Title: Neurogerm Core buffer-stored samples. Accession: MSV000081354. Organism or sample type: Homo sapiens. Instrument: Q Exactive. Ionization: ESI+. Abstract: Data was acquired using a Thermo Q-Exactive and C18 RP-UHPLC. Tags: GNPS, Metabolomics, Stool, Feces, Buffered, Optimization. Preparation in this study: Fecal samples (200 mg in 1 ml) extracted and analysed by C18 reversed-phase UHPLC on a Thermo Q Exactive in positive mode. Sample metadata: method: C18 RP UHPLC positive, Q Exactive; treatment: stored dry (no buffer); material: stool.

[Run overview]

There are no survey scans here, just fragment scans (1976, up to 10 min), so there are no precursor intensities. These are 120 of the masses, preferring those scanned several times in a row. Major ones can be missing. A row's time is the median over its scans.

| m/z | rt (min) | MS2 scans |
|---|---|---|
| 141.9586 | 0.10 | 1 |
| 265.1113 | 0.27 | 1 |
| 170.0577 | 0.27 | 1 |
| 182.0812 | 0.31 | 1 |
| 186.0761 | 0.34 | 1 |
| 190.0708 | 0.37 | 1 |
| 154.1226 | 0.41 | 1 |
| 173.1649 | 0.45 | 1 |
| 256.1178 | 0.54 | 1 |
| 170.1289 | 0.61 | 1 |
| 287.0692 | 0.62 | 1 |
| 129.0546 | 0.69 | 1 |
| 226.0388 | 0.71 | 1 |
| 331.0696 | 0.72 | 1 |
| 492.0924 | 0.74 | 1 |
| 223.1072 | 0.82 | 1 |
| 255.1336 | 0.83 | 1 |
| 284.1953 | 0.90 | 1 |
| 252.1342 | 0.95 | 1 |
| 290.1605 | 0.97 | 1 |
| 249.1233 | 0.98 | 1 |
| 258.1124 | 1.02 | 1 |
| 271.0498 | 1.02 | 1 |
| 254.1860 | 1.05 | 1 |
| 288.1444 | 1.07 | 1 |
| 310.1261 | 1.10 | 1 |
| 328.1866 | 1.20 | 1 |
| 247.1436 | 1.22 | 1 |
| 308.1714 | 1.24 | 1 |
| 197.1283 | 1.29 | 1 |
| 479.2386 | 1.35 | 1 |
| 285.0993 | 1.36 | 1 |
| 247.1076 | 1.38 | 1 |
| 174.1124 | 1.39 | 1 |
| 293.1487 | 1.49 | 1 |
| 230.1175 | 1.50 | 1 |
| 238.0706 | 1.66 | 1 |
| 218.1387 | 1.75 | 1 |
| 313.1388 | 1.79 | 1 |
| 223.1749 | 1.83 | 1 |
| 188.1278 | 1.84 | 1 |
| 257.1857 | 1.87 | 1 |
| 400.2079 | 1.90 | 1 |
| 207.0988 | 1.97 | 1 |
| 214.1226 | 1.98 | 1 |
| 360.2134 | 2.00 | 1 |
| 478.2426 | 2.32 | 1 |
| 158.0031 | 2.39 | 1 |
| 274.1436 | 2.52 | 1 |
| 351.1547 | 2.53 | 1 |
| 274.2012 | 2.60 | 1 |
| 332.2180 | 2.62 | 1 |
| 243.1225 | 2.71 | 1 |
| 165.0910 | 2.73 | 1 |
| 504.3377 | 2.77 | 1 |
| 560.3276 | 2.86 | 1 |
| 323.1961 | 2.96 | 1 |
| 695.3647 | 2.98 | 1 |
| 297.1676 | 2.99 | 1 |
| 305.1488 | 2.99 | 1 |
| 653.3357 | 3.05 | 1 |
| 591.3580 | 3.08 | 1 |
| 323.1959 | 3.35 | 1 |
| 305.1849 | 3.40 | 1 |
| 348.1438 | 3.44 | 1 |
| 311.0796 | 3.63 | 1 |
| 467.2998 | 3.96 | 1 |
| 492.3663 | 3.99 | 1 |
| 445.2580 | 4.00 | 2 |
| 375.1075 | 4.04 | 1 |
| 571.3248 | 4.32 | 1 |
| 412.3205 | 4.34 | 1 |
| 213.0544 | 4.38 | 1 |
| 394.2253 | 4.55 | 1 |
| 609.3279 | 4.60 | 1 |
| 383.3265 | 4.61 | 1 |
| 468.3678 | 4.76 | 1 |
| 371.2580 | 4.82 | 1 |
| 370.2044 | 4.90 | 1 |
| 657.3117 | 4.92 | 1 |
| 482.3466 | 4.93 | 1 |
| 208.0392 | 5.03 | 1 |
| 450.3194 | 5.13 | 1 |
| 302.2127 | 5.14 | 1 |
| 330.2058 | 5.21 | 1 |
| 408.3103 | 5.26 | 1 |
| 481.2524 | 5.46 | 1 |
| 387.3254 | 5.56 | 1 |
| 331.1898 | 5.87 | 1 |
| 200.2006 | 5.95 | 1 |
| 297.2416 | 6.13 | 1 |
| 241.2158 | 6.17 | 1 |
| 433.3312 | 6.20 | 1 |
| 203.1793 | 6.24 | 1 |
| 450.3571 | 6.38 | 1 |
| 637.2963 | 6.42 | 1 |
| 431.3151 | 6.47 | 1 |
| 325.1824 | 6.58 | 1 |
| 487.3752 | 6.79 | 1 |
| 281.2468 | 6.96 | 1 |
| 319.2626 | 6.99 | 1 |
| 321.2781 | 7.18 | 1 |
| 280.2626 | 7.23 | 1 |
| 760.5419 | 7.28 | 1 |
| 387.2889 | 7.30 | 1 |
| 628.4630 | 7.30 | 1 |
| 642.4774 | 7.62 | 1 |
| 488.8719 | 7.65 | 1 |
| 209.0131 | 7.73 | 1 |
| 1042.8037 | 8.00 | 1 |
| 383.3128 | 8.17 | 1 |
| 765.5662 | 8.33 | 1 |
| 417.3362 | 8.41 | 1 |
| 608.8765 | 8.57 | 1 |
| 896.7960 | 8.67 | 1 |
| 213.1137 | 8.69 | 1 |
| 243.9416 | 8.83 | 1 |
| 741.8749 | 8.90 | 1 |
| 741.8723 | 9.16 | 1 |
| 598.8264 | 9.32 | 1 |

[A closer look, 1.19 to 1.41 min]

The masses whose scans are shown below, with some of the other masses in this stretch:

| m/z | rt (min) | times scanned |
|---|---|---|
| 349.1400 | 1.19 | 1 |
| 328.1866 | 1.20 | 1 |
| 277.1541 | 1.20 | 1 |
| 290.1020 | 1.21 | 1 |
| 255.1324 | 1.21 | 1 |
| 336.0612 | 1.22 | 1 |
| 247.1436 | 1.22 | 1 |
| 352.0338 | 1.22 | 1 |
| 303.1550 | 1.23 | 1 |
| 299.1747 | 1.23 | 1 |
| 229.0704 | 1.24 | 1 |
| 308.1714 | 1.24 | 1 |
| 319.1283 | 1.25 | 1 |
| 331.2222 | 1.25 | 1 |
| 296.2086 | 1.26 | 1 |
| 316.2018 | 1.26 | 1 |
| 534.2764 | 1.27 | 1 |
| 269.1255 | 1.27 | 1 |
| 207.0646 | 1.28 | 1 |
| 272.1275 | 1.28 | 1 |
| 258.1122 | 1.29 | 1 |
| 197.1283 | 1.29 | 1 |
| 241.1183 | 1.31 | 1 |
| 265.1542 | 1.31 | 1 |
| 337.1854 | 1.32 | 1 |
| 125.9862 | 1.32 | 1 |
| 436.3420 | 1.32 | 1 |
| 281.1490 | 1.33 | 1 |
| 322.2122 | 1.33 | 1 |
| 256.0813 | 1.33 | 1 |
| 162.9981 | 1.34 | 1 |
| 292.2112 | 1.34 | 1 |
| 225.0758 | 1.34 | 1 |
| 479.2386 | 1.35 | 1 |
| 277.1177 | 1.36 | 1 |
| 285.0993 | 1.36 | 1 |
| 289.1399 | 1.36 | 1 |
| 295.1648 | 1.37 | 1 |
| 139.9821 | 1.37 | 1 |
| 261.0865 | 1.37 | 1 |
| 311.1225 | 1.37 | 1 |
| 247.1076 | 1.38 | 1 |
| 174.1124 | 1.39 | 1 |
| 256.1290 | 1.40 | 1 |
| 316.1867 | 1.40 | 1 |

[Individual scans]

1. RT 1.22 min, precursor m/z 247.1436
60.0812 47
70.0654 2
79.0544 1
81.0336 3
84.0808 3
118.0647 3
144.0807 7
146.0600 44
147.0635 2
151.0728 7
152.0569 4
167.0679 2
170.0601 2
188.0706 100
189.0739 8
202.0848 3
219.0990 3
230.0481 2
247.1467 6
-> C14H18N2O2, seen as [M+H]+. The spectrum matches Hypaphorine, C[N+](C)(C)C(Cc1c[nH]c2ccccc12)C(=O)[O-] (MSI level 2). Belongs to Carboxylic acids and derivatives.

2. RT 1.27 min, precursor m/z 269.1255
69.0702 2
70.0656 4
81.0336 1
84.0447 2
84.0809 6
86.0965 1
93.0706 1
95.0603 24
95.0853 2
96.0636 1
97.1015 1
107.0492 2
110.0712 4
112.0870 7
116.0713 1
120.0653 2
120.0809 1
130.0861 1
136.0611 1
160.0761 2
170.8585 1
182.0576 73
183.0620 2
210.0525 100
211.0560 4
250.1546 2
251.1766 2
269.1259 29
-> Comes out with scan 1, and the two masses fit one molecule, C14H18N2O2, as [M+H]+ there and [M+Na]+ here. That would make the ion C14H18N2NaO2+.

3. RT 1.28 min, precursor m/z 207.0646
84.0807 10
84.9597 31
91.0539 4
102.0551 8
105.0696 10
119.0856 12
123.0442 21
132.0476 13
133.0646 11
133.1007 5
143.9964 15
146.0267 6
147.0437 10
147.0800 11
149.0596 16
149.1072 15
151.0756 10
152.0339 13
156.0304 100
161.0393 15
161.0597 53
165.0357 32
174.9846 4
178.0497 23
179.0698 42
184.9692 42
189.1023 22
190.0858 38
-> Losses from the precursor: CO to 179.0698, CH2O2 to 161.0597, C2H2O3 to 133.0646. Best ion formula, uncertain: C11H11O4+. Much of the strong signal is not assigned to this ion.

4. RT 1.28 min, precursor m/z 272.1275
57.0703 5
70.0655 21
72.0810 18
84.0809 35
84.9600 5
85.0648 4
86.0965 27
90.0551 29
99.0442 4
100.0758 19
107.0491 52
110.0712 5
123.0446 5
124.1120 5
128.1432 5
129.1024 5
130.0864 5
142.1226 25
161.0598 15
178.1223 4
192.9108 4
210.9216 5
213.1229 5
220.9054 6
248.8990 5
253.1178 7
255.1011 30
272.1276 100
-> Ion formula C16H18NO3+; adduct and structure open. (p = 1.00)

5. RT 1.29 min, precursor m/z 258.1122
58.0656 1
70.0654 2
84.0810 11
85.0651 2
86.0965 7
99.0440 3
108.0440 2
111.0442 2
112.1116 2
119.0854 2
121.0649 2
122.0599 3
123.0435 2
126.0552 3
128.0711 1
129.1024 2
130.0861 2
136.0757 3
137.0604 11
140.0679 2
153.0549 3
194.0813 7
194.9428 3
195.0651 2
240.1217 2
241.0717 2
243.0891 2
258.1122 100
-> Best ion formula, uncertain: C15H16NO3+. (p = 0.82)

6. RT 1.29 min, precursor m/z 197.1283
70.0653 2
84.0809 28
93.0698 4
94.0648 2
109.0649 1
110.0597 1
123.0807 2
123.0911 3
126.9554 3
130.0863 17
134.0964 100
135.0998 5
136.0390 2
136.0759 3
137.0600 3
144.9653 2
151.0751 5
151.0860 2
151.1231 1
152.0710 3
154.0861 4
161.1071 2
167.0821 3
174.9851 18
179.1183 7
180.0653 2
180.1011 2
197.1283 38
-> Ion formula C10H17N2O2+; adduct and structure open. (p = 0.99) Likely class: Carboxylic acids and derivatives.

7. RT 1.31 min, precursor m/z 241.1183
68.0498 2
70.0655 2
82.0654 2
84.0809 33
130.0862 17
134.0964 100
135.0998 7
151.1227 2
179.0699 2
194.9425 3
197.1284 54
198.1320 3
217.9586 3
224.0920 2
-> Likely formula C11H16N2O4 ([M+H]+, ion C11H17N2O4+). (p = 0.91). Likely class: Carboxylic acids and derivatives.
Ranked candidates for C11H16N2O4 [M+H]+:
NC(CCCCn1cccc1C(=O)O)C(=O)O (in silico), p=12%
not listed, p=88%

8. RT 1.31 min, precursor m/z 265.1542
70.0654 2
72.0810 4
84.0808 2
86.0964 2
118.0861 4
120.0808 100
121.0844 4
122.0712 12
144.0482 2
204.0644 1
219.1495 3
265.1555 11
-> Phenylalanylvaline, C14H20N2O3, [M+H]+, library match (level 2). SMILES CC(C)C(NC(=O)C(N)Cc1ccccc1)C(=O)O A positional isomer or stereoisomer could give the same spectrum. Class: Carboxylic acids and derivatives.

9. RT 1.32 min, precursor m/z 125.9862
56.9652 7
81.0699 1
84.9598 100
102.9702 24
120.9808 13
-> Probably not a sample metabolite as such: calcium adduct ion, CaC3H4NO2+. (p = 0.65)

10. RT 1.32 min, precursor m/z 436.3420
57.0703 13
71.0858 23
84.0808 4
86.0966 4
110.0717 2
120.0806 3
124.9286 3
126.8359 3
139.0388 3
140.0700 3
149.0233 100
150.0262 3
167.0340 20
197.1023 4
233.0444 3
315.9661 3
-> Likely formula C26H42O4 ([M+NH4]+, ion C26H46NO4+). (p = 0.91). Likely class: Benzene and substituted derivatives.
Ranked candidates for C26H42O4 [M+NH4]+:
Dinonyl phthalate, CCCCCCCCCOC(=O)c1ccccc1C(=O)OCCCCCCCCC, p=11%
Octyl decyl phthalate, CCCCCCCCCCOC(=O)c1ccccc1C(=O)OCCCCCCCC, p=5%
1-O-heptyl 2-O-undecyl benzene-1,2-dicarboxylate, CCCCCCCCCCCOC(=O)c1ccccc1C(=O)OCCCCCCC, p=4%
bis(2-ethylheptyl) benzene-1,2-dicarboxylate, CCCCCC(CC)COC(=O)c1ccccc1C(=O)OCC(CC)CCCCC, p=3%
not listed, p=77%

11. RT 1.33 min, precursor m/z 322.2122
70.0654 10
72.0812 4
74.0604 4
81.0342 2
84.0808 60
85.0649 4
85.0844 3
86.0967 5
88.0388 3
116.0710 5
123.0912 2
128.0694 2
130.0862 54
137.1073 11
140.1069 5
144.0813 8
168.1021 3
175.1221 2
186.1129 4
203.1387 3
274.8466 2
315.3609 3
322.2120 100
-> Best ion formula, uncertain: C17H28N3O3+. (p = 0.51)

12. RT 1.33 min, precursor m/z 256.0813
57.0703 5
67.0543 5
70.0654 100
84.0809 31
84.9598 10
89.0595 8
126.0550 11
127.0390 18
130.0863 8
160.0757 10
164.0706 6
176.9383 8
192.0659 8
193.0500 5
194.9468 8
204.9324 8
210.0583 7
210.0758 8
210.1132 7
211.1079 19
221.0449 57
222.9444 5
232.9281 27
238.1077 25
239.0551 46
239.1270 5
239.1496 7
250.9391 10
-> Ion formula C11H14NO6+; adduct and structure open. (p = 0.93)

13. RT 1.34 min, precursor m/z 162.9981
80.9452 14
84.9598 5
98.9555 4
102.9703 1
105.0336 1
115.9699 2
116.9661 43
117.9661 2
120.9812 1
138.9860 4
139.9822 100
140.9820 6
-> Likely inorganic or metal-containing ion. (p = 0.80)

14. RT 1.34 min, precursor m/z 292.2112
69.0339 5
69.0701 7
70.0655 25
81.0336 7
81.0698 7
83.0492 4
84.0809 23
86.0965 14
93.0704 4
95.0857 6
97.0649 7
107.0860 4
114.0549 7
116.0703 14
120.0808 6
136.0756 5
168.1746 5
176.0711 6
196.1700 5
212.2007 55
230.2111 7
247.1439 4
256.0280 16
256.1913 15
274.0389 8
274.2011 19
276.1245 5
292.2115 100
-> Best ion formula, uncertain: C14H30NO5+. (p = 0.61)

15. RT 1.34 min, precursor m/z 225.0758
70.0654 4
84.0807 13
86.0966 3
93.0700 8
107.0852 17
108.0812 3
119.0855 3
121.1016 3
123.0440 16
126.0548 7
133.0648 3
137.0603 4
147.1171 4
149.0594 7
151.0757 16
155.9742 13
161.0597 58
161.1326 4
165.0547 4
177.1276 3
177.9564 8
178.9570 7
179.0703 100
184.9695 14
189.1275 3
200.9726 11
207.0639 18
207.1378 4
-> Losses from the precursor: CH2O2 to 179.0703, CH2O2 + H2O to 161.0597, C2H2O3 to 151.0757. Fragments with one fitting formula: 123.0440 C7H7O2+, 107.0852 C8H11+, 93.0700 C7H9+.

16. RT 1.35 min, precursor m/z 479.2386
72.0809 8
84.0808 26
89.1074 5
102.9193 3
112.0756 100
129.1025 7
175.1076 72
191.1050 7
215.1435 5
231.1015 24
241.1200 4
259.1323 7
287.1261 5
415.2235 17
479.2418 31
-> Losses from the precursor: CH2O2 + H2O to 415.2235. Fragments with one fitting formula: 129.1025 C6H13N2O+, 84.0808 C5H10N+, 72.0809 C4H10N+. Often a marker: 84.0808 (lysine or pipecolate immonium); isomers are possible.

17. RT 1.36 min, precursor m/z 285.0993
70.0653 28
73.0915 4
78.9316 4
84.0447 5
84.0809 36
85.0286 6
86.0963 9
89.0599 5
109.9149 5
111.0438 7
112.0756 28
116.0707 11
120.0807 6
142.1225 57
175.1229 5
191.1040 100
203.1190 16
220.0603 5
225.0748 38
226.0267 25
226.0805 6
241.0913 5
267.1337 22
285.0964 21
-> Losses from the precursor: C3H9N to 226.0267. Best ion formula, uncertain: C14H18KN2O2+. This ion alone may not settle the call. (p = 0.58)

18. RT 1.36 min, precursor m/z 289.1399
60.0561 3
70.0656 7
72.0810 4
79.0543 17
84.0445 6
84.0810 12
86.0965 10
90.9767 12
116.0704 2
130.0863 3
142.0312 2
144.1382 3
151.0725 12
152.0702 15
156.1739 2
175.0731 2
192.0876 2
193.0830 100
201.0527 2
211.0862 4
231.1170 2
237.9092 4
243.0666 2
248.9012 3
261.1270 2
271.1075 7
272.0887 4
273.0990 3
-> Best ion formula, uncertain: C13H17N6O2+. (p = 0.57).
Ranked candidates for C13H16N6O2 [M+H]+:
CC(=O)Nc1nc(N)nc2c1ncn2C1C=CC(CO)C1 (in silico), p=11%
CC(=O)Nc1nc(N)c2ncn(C3C=CC(CO)C3)c2n1 (in silico), p=3%
not listed, p=86%

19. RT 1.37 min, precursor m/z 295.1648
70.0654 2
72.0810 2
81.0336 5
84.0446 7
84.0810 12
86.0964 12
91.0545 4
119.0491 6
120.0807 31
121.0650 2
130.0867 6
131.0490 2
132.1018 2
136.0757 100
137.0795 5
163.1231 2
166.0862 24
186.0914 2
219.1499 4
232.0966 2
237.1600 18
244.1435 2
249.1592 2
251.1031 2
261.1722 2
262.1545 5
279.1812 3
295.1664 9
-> Formula C15H22N2O4, ion [M+H]+. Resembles H-Tyr-Leu-OH (C(CC(C)C)(NC(=O)C(N)Cc1ccc(O)cc1)C(=O)O) but not peak for peak; possibly an isomer. Belongs to Organic acids and derivatives > Carboxylic acids and derivatives.

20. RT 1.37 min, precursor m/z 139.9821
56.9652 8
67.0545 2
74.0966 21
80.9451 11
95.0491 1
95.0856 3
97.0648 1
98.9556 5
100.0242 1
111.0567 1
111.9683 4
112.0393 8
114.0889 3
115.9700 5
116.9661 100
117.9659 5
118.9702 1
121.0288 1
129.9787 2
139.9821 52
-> Likely inorganic or metal-containing ion. A better scan would help confirm this. (p = 0.78)

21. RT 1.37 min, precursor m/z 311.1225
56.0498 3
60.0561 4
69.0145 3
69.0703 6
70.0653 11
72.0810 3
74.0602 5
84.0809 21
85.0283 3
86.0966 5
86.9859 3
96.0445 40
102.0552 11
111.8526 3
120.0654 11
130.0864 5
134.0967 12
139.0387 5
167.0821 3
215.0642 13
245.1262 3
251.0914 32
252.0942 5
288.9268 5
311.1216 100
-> Fragments with one fitting formula: 134.0967 C9H12N+, 120.0654 C4H10NO3+, 96.0445 C5H6NO+, 84.0809 C5H10N+, 70.0653 C4H8N+. Often a marker: 84.0809 (lysine or pipecolate immonium), 70.0653 (proline immonium); isomers are possible. Ranked ion formulas (unconfirmed): C14H19N2O6+, score 0.10.

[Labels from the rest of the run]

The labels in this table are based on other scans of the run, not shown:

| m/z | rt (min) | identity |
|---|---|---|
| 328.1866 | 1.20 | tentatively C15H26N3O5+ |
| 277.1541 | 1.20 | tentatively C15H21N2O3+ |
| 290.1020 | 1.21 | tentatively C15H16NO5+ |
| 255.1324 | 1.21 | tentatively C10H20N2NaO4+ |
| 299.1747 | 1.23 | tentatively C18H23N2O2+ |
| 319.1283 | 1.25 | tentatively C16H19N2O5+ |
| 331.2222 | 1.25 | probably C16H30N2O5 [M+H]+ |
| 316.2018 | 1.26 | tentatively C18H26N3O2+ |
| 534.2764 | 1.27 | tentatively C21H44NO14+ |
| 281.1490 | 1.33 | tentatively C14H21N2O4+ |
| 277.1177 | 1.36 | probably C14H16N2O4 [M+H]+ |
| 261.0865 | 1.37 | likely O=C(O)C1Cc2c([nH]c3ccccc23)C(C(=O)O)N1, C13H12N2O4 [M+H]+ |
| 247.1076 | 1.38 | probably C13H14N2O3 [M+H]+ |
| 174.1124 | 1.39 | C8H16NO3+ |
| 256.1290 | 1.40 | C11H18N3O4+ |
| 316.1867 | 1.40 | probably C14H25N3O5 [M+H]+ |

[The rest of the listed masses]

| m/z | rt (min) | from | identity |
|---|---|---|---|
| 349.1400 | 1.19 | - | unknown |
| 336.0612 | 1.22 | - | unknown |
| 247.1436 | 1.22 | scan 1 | putatively Hypaphorine, C14H18N2O2 [M+H]+ |
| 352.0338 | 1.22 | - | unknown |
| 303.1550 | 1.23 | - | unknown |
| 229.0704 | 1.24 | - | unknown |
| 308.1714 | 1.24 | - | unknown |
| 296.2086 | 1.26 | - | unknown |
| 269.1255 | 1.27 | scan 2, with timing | probably [M+Na]+ of the molecule that gives 247.1436 (putatively Hypaphorine) |
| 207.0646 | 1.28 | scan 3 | tentatively C11H11O4+ (the spectrum may be mixed) |
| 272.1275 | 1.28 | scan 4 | C16H18NO3+ |
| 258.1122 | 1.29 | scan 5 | tentatively C15H16NO3+ |
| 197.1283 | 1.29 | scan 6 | C10H17N2O2+ |
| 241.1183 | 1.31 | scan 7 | probably C11H16N2O4 [M+H]+ |
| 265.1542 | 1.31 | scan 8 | putatively Phenylalanylvaline, C14H20N2O3 [M+H]+ |
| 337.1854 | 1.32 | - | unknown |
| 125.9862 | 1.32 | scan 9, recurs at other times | probably a calcium adduct ion (perhaps background, or a peak's tail) |
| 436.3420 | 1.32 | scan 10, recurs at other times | probably C26H42O4 [M+NH4]+ (perhaps background, or a peak's tail) |
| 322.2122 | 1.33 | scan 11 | tentatively C17H28N3O3+ |
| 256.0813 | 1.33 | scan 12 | C11H14NO6+ |
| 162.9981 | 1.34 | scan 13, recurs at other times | probably an inorganic or metal-containing ion (perhaps background, or a peak's tail) |
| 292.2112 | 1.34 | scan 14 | tentatively C14H30NO5+ |
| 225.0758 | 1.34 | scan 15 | unknown |
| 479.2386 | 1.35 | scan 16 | unknown |
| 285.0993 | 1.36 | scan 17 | tentatively C14H18KN2O2+ |
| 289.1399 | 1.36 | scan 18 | tentatively C13H17N6O2+ |
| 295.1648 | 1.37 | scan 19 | tentatively H-Tyr-Leu-OH or an isomer, C15H22N2O4 [M+H]+ |
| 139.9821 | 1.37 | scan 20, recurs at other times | probably an inorganic or metal-containing ion (perhaps background, or a peak's tail) |
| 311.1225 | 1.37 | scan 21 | unknown |

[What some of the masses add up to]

- At 1.22 min, 2 masses probably come from one molecule, putatively Hypaphorine (C14H18N2O2): 247.1436 [M+H]+ and 269.1255 [M+Na]+.